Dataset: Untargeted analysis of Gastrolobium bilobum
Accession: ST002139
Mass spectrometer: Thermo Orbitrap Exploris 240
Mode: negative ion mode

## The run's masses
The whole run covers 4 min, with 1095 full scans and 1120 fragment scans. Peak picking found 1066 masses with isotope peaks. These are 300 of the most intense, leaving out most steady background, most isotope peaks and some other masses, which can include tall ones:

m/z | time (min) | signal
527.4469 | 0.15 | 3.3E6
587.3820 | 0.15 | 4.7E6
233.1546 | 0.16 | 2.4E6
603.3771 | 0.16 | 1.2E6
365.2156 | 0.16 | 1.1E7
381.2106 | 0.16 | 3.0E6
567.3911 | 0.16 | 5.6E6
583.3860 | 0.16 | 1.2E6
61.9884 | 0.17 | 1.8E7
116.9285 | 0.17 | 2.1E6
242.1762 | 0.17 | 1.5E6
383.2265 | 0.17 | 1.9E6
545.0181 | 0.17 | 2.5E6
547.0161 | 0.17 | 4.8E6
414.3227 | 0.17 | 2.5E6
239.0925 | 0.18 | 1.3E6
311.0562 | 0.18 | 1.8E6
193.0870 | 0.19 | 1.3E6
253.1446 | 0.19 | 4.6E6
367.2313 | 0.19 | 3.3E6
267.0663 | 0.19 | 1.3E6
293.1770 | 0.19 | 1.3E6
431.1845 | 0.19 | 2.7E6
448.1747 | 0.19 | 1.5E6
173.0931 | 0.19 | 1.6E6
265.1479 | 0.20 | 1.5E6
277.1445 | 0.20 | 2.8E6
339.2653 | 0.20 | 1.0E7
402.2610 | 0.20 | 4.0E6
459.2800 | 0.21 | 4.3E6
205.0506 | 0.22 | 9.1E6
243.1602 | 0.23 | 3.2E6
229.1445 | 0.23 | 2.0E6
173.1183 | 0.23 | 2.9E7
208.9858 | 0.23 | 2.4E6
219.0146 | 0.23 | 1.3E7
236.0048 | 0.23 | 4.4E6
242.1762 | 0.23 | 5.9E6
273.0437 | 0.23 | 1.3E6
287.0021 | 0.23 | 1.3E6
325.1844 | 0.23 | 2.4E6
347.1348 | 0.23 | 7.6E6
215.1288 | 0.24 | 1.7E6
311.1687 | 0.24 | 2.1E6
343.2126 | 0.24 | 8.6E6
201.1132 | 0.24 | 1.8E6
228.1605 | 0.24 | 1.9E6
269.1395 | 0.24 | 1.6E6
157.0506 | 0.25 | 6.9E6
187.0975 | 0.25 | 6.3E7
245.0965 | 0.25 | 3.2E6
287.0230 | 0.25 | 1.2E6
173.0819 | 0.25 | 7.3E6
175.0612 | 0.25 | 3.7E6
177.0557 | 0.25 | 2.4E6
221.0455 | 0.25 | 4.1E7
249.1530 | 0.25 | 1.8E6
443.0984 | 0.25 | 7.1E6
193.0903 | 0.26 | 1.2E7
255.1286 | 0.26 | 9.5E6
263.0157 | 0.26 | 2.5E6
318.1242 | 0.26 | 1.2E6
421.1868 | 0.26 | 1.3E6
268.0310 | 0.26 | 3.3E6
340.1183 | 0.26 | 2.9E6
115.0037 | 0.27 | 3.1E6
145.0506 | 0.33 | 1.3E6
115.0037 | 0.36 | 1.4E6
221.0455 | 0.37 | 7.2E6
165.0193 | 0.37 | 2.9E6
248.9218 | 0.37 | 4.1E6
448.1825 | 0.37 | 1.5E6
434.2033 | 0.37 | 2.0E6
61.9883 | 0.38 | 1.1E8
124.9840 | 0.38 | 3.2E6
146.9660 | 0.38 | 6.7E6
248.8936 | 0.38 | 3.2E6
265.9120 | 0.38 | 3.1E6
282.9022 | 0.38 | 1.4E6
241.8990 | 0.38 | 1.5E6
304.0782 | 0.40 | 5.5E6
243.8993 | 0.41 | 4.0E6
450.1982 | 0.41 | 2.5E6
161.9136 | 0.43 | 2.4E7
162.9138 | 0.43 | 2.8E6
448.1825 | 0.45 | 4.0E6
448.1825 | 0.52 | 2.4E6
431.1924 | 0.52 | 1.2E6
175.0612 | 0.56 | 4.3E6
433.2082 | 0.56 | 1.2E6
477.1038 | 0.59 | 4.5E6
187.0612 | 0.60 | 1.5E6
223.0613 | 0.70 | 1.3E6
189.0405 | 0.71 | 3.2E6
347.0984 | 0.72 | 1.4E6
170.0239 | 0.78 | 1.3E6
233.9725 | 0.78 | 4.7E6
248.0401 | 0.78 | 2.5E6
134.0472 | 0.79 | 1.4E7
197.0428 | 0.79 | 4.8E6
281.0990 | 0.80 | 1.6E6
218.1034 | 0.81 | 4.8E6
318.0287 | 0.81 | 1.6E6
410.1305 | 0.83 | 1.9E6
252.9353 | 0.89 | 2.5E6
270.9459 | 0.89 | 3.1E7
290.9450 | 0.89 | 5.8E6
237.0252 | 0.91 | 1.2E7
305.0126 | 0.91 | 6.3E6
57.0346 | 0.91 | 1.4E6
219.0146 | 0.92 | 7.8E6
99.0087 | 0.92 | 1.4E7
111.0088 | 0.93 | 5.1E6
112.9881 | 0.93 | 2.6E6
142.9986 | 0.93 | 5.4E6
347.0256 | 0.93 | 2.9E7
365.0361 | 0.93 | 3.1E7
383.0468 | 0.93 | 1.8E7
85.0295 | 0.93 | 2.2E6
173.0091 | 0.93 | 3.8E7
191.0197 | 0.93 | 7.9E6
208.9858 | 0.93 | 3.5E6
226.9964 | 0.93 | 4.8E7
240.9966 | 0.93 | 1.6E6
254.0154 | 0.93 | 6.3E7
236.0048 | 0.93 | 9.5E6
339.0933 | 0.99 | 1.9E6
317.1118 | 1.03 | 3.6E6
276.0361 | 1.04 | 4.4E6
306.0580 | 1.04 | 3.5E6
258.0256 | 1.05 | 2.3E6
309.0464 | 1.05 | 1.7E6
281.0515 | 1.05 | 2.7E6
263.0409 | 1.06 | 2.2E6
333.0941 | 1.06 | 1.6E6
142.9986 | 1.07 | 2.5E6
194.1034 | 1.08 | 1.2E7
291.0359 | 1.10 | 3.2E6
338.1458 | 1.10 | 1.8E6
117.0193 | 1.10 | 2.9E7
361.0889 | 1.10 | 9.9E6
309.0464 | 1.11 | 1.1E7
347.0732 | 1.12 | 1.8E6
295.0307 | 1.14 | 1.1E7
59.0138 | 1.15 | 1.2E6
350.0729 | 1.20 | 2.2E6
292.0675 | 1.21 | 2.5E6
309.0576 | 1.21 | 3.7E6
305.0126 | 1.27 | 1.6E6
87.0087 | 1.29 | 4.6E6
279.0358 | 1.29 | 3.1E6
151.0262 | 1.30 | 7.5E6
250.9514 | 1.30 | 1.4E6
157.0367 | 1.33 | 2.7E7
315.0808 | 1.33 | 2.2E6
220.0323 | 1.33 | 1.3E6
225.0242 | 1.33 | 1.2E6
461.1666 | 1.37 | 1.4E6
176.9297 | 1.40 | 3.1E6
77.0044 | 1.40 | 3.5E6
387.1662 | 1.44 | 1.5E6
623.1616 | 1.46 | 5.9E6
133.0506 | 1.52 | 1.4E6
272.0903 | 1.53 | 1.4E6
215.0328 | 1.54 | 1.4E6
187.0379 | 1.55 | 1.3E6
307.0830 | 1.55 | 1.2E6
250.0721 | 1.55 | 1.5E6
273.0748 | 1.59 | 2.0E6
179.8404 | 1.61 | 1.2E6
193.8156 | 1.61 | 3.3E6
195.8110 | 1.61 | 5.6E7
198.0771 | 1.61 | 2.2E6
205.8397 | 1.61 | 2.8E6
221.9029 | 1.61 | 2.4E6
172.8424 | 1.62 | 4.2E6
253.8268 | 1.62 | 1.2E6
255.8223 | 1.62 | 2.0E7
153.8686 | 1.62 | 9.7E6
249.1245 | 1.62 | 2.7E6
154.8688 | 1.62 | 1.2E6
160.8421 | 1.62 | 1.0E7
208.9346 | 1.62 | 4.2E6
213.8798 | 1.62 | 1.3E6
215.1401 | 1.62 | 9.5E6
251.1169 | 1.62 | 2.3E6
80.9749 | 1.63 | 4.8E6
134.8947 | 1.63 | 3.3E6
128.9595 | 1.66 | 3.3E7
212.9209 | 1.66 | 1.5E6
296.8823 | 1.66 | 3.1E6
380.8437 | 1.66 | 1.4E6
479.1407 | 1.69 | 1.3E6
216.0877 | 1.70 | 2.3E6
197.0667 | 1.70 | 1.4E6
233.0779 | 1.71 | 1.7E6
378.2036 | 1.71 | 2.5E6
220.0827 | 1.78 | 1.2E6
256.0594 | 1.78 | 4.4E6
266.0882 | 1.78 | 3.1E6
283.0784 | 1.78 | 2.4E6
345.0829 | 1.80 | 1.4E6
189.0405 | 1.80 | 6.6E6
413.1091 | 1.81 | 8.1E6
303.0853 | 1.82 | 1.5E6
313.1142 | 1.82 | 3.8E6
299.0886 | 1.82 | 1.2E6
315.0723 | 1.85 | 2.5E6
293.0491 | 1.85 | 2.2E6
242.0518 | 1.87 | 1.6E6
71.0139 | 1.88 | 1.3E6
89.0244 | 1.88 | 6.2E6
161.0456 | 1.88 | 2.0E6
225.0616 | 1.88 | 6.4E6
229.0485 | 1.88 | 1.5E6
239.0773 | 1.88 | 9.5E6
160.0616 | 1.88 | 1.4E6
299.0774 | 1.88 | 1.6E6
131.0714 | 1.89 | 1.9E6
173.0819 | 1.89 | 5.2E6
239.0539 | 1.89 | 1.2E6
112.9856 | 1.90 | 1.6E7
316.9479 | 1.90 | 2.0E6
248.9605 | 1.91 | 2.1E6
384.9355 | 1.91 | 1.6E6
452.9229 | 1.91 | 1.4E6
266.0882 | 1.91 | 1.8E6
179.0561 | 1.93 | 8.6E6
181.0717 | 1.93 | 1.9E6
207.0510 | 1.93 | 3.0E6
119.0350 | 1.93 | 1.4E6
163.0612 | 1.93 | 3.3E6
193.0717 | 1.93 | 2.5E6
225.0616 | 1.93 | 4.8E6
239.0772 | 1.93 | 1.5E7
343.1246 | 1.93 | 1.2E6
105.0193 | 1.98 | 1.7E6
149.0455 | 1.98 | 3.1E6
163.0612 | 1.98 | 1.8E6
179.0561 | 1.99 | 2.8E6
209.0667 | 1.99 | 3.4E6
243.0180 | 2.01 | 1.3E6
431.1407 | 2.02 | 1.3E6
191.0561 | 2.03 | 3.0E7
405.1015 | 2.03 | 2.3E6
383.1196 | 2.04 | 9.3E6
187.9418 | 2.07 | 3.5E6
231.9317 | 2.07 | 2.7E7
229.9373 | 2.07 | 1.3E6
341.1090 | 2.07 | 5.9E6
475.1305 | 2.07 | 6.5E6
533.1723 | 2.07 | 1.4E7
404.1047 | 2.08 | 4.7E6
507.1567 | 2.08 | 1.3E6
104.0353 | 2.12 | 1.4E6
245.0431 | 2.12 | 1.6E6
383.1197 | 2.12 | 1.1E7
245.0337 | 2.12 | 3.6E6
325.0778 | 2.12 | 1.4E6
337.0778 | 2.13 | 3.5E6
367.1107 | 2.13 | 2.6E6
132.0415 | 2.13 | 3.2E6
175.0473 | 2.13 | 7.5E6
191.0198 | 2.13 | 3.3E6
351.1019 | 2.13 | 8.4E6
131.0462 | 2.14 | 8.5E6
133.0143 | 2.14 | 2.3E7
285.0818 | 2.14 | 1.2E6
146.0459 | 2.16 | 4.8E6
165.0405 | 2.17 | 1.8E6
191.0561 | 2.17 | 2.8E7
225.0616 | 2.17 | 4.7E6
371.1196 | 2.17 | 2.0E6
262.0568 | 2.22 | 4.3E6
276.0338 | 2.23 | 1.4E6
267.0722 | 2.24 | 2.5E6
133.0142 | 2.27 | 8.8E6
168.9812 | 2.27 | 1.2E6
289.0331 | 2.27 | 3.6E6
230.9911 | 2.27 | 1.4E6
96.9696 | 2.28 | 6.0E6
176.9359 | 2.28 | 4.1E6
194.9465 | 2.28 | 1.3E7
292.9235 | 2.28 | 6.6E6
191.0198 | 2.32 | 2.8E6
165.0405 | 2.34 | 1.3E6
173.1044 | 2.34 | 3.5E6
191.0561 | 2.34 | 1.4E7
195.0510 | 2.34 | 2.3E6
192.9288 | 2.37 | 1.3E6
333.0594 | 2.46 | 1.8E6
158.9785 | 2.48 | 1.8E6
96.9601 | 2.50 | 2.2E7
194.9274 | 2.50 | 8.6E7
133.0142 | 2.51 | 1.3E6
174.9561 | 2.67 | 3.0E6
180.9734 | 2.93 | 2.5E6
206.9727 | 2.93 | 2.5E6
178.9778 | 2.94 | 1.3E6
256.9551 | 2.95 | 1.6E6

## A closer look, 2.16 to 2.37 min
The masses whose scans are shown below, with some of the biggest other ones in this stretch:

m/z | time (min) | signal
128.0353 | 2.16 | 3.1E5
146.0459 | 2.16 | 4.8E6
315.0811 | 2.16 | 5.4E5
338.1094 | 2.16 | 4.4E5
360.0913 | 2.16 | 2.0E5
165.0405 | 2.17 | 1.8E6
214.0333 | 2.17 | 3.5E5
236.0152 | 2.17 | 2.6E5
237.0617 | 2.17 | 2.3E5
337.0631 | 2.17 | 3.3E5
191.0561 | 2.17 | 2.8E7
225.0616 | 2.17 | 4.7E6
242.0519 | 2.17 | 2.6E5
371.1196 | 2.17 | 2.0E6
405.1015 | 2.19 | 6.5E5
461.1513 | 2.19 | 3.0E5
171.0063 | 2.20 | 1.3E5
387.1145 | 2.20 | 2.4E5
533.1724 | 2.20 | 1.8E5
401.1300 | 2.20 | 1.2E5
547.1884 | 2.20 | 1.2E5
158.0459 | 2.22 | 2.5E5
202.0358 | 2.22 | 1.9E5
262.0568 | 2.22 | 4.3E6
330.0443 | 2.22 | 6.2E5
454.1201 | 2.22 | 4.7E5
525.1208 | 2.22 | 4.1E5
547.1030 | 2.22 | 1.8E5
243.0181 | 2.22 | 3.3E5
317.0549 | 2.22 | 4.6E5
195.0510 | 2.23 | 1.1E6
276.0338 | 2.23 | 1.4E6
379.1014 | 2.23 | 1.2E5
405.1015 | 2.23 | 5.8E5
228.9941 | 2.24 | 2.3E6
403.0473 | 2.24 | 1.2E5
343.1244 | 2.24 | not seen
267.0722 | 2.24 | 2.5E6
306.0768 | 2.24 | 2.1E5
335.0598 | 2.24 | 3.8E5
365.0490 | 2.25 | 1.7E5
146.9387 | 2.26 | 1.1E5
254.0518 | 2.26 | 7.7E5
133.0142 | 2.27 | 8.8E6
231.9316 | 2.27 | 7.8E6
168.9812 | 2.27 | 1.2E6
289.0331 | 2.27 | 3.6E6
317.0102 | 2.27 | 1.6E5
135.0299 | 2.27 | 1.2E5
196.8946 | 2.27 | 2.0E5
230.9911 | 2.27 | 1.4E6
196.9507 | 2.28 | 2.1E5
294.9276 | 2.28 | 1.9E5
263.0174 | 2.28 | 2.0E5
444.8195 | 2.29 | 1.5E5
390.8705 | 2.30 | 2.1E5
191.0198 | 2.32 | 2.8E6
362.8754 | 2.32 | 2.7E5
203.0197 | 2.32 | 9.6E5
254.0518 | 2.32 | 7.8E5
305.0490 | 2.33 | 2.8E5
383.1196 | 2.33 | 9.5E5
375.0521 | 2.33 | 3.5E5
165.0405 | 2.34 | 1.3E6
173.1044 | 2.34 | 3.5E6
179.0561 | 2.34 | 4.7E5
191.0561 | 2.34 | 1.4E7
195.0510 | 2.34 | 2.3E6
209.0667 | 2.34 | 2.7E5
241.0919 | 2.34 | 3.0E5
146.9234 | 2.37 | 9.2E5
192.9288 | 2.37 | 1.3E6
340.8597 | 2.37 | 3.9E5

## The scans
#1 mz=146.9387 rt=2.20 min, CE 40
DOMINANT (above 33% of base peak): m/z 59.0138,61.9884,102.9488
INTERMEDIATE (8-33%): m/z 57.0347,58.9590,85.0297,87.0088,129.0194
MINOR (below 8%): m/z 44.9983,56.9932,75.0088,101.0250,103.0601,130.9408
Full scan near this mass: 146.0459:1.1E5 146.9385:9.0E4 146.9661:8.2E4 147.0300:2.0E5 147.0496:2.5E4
Mass differences fit CO2 to 102.9488. Formula: undetermined. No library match. The spectrum may be mixed.

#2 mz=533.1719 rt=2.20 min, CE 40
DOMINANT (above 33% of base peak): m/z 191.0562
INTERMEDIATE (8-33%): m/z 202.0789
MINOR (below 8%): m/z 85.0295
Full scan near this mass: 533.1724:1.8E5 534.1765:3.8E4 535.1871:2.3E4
Ion formula probably C19H33O17-.
Assigned peaks:
191.0562 = C7H11O6-

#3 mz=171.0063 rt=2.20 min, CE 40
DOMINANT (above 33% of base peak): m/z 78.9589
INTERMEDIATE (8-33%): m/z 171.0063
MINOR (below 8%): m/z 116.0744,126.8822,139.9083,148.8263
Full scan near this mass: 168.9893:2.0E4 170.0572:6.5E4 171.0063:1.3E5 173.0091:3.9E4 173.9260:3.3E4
C3H8O6P-; most likely C3H9O6P as [M-H]-. No structure assigned.
Assigned peaks:
78.9589 = O3P- loss of C3H8O3
171.0063 = precursor
Chance of each structure for C3H9O6P [M-H]-:
Glycerol 3-phosphate, O=P(O)(O)OCC(O)CO, p=34%
Glycerol 2-phosphate, O=P(O)(O)OC(CO)CO, p=5%
none of these, p=61%

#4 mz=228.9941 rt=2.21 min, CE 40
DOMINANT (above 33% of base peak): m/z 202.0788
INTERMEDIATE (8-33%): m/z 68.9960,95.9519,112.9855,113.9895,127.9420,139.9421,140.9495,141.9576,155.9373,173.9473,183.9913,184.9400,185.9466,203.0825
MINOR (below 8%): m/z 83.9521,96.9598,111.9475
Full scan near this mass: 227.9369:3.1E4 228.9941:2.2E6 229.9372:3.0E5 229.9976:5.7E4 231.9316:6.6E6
Reads as inorganic or metal-containing ion.

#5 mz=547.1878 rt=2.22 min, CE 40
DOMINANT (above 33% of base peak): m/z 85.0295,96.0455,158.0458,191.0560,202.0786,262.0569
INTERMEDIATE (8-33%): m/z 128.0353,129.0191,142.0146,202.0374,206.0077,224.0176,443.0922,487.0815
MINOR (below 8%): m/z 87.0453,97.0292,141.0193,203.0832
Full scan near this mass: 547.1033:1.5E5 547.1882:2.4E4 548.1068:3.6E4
Fragments with one fitting formula: 158.0458 C6H8NO4-, 142.0146 C5H4NO4-, 141.0193 C6H5O4-, 129.0191 C5H5O4-, 128.0353 C5H6NO3-, 97.0292 C5H5O2-, 96.0455 C5H6NO-, 87.0453 C4H7O2-, 85.0295 C4H5O2-. Formula: undetermined. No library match. The spectrum may be mixed.

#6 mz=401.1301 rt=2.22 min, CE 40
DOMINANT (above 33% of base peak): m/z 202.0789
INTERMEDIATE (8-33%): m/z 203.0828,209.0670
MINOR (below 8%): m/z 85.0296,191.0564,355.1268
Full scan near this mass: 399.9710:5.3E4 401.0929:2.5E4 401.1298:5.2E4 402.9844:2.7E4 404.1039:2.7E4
Ion formula probably C14H25O13-. This ion alone may not settle the call. Much of the strong signal is not assigned to this ion.

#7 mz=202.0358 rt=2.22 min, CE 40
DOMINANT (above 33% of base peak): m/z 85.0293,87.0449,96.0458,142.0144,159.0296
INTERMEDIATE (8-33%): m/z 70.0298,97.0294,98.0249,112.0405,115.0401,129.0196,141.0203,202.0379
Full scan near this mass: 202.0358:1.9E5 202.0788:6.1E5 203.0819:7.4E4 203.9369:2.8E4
The ion is C7H8NO6-.
Assigned peaks:
70.0298 = C3H4NO- loss of C4H4O5
85.0293 = C4H5O2- loss of C3H3NO4
87.0449 = C4H7O2- loss of C3HNO4
96.0458 = C5H6NO- loss of C2H2O5
97.0294 = C5H5O2- loss of C2H3NO4
98.0249 = C4H4NO2- loss of C3H4O4
112.0405 = C5H6NO2- loss of C2H2O4
115.0401 = C5H7O3- loss of C2HNO3
129.0196 = C5H5O4- loss of C2H3NO2
141.0203 = C6H5O4- loss of CH3NO2
142.0144 = C5H4NO4- loss of C2H4O2
159.0296 = C6H7O5- loss of HNCO
202.0379 = precursor

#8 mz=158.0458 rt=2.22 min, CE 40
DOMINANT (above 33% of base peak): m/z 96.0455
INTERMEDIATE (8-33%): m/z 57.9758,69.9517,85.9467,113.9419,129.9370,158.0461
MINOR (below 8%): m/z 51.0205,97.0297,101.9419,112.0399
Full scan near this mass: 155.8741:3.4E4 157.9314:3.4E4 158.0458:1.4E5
Ion formula probably C6H8NO4-.
Assigned peaks:
96.0455 = C5H6NO- loss of CH2O3
97.0297 = C5H5O2- loss of CH3NO2
112.0399 = C5H6NO2- loss of CH2O2
158.0461 = precursor

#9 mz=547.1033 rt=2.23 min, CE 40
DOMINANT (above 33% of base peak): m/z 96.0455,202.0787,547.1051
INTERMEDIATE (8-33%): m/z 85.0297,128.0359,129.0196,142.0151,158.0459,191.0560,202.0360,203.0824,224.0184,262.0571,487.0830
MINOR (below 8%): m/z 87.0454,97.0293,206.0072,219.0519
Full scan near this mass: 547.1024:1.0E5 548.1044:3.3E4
Mass differences fit C2H4O2 to 487.0830. Fragments with one fitting formula: 158.0459 C6H8NO4-, 142.0151 C5H4NO4-, 129.0196 C5H5O4-, 97.0293 C5H5O2-, 96.0455 C5H6NO-, 87.0454 C4H7O2-, 85.0297 C4H5O2-. Formula: undetermined. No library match.

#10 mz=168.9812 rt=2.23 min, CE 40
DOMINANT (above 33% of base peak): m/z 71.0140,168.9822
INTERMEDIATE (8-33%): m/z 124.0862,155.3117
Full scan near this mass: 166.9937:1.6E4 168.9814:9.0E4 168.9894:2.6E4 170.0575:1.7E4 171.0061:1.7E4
Likely 3-sulfolactic acid, O=C(O)C(O)CS(=O)(=O)O (C3H6O6S, [M-H]-). This scan alone may not settle the call.
Assigned peaks:
71.0140 = C3H3O2- loss of H2O4S
168.9822 = precursor
Chance of each structure for C3H6O6S [M-H]-:
3-sulfolactic acid, O=C(O)C(O)CS(=O)(=O)O, p=72%
none of these, p=28%

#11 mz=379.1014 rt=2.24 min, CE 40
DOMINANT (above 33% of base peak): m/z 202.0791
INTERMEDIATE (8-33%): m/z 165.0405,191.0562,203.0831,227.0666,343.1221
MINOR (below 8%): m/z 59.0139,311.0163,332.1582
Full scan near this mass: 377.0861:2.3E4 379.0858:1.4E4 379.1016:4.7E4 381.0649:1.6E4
Ion formula probably C12H24ClO11-. This ion alone may not settle the call. Much of the strong signal is not assigned to this ion.

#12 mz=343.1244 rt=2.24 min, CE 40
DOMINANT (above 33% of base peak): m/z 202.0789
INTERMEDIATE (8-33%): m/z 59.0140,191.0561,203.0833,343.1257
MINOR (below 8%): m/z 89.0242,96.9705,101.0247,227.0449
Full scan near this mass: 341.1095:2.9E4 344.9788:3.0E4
C12H23O11-; most likely C11H22O9 as [M+HCOO]-. No structure assigned. Much of the strong signal is not assigned to this ion.

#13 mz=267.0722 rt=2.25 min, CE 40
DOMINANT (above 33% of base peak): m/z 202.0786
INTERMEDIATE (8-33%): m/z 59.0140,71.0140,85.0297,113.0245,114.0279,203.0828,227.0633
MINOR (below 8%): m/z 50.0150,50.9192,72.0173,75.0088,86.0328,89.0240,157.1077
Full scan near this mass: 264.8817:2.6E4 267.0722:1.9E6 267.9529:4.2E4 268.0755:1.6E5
Ion formula probably C9H15O9-. Much of the strong signal is not assigned to this ion.

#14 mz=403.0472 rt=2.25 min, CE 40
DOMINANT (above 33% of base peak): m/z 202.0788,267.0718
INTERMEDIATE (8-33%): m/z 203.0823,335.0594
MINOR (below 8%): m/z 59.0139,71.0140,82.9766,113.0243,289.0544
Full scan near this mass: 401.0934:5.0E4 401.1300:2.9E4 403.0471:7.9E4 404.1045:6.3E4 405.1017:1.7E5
Fragments with one fitting formula: 113.0243 C5H5O3-, 59.0139 C2H3O2-. Formula: undetermined. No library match.

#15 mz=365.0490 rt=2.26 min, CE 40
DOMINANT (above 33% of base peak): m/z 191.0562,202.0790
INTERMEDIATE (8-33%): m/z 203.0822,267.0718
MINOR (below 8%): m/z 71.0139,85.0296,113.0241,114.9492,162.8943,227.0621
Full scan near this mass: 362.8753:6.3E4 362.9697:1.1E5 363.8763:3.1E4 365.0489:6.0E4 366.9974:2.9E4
Mass differences fit H3PO4 to 267.0718. Fragments with one fitting formula: 71.0139 C3H3O2-. Formula: undetermined. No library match.

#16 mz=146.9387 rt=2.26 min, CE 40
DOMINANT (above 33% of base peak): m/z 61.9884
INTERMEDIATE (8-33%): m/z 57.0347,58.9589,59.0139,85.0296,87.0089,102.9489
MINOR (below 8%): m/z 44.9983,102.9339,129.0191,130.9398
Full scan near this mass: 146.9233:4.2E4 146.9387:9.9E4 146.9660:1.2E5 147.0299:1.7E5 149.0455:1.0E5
Formula: undetermined. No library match. The spectrum may be mixed.

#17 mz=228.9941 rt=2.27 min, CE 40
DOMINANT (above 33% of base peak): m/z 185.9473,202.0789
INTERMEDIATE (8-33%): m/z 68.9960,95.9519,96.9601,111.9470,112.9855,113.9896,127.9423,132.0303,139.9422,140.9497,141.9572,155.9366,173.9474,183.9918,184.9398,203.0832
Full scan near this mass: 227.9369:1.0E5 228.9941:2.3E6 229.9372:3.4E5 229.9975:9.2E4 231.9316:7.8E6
Reads as inorganic or metal-containing ion.

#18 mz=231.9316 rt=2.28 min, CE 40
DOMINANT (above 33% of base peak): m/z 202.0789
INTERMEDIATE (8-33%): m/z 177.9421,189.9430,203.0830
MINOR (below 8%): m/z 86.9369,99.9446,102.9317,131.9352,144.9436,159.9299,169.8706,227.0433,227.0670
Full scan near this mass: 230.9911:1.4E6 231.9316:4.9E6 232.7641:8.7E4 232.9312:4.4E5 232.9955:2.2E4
Reads as inorganic or metal-containing ion.

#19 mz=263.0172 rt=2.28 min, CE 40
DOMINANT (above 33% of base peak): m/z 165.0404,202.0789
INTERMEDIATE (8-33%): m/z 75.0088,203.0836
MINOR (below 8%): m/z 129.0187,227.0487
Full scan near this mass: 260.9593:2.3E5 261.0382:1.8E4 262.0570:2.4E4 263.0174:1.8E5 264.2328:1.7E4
Mass differences fit H3PO4 to 165.0404. Fragments with one fitting formula: 75.0088 C2H3O3-. Formula: undetermined. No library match.

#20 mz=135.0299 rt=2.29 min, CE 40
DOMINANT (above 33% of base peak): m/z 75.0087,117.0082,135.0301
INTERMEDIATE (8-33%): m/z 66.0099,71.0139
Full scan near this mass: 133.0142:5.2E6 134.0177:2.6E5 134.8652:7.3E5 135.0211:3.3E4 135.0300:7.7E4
The ion is C4H7O5-. The spectrum may be mixed.

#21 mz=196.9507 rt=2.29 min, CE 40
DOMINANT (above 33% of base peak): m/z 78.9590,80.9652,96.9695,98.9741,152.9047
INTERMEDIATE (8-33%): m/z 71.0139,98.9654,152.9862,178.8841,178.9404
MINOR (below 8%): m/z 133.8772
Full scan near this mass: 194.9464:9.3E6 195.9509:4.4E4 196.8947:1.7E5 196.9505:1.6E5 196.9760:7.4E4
Reads as inorganic or metal-containing ion. The spectrum may be mixed.

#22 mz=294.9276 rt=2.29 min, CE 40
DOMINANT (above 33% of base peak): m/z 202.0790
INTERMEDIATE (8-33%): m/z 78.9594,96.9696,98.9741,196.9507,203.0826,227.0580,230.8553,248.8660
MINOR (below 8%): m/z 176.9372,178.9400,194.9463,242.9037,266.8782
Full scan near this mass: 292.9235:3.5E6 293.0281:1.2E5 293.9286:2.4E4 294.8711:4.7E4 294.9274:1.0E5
Reads as inorganic or metal-containing ion.

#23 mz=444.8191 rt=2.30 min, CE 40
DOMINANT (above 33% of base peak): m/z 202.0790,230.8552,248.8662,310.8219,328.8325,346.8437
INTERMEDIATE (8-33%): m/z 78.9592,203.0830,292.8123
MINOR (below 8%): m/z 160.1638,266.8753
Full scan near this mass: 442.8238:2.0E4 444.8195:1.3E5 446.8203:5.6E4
Reads as inorganic or metal-containing ion.

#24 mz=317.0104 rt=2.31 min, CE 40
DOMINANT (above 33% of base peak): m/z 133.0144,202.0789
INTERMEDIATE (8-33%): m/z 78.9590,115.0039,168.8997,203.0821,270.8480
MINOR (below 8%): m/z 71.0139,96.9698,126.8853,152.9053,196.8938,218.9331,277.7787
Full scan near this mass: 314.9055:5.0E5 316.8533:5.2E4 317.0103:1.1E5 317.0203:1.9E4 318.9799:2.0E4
Fragments with one fitting formula: 115.0039 C4H3O4-, 71.0139 C3H3O2-. Formula: undetermined. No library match.

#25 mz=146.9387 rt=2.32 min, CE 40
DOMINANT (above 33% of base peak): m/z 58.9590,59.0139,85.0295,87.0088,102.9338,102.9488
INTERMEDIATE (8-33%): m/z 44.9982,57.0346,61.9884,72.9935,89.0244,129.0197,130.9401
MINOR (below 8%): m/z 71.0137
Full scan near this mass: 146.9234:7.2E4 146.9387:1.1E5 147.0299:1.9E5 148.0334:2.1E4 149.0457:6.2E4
Mass differences fit CO2 to 102.9488. Formula: undetermined. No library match. The spectrum may be mixed.

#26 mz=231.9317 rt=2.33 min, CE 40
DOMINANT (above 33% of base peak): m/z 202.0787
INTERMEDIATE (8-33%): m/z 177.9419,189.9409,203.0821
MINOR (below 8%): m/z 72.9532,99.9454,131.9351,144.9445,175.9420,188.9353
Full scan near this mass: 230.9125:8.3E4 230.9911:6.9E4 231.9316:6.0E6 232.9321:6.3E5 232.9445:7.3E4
Reads as inorganic or metal-containing ion.

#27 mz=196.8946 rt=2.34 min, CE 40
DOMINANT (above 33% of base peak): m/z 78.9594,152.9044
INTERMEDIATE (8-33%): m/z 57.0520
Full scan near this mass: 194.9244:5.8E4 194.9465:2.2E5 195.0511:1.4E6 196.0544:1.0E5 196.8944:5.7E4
Reads as inorganic or metal-containing ion. This scan alone may not settle the call.

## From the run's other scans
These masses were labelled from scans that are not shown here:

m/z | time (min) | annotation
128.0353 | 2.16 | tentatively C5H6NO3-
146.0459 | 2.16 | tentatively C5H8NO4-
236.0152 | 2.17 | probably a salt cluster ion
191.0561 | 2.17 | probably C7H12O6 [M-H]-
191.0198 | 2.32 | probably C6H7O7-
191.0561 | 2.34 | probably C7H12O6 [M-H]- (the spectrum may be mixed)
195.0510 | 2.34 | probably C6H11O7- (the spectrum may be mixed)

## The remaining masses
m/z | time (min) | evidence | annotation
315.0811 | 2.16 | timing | probably [2M+Na-2H]- of the molecule that gives 146.0459 (tentatively C5H9NO4)
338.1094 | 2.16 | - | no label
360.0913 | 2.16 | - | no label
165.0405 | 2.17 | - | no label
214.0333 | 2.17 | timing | probably [M-H+HCOONa]- of the molecule that gives 146.0459 (tentatively C5H9NO4)
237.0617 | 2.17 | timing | probably [M+HCOO]- of the molecule that gives 191.0561 (C7H12O6)
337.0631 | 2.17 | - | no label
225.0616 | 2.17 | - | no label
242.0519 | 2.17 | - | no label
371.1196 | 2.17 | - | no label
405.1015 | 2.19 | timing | probably [2M+Na-2H]- of the molecule that gives 191.0561 (C7H12O6)
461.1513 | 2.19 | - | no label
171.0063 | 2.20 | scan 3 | probably C3H9O6P [M-H]-
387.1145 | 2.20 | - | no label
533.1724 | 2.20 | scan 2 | tentatively C19H33O17-
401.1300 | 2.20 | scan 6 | tentatively C14H25O13- (the spectrum may be mixed)
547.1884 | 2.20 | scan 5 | no label
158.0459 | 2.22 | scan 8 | tentatively C6H8NO4-
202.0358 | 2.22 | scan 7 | C7H8NO6-
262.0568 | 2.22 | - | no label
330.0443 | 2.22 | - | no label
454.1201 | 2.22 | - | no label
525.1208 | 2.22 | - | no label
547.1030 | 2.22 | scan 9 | no label
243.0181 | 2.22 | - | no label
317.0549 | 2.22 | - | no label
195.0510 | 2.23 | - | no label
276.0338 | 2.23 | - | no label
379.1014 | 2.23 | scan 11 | tentatively C12H24ClO11- (the spectrum may be mixed)
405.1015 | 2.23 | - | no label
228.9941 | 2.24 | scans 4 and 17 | probably an inorganic or metal-containing ion
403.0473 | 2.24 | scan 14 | no label
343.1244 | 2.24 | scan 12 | probably C11H22O9 [M+HCOO]- (the spectrum may be mixed) (not in the survey scan, so doubtful)
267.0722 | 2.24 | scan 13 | tentatively C9H15O9- (the spectrum may be mixed)
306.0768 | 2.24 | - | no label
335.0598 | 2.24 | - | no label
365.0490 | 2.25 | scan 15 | no label
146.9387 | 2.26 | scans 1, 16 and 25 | no label
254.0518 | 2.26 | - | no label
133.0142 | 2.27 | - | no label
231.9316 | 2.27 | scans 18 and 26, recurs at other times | probably an inorganic or metal-containing ion (perhaps background, or a peak's tail)
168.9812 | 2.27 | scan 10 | likely 3-sulfolactic acid, C3H6O6S [M-H]-
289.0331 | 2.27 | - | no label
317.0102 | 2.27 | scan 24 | no label
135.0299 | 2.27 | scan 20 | probably C4H7O5- (the spectrum may be mixed)
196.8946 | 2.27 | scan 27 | probably an inorganic or metal-containing ion
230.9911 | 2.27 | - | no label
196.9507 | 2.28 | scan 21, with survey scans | probably an isotope peak of 194.9465
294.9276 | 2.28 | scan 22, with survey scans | probably an isotope peak of 292.9235
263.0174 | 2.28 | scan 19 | no label
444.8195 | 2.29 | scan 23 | probably an inorganic or metal-containing ion
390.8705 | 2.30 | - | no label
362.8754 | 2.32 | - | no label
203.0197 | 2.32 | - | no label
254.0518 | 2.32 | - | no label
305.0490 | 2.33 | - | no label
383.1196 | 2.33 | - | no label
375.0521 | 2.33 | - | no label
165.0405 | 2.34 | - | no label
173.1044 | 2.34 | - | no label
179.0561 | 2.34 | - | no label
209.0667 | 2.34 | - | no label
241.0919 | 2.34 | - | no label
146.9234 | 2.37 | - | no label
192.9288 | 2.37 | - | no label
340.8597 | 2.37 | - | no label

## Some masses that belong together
- At 2.16 min, 3 masses probably come from one molecule, C5H9NO4: 146.0459 [M-H]-, 214.0333 [M-H+HCOONa]- and 315.0811 [2M+Na-2H]-.
- At 2.17 min, 3 masses probably come from one molecule, C7H12O6: 191.0561 [M-H]-, 237.0617 [M+HCOO]- and 405.1015 [2M+Na-2H]-.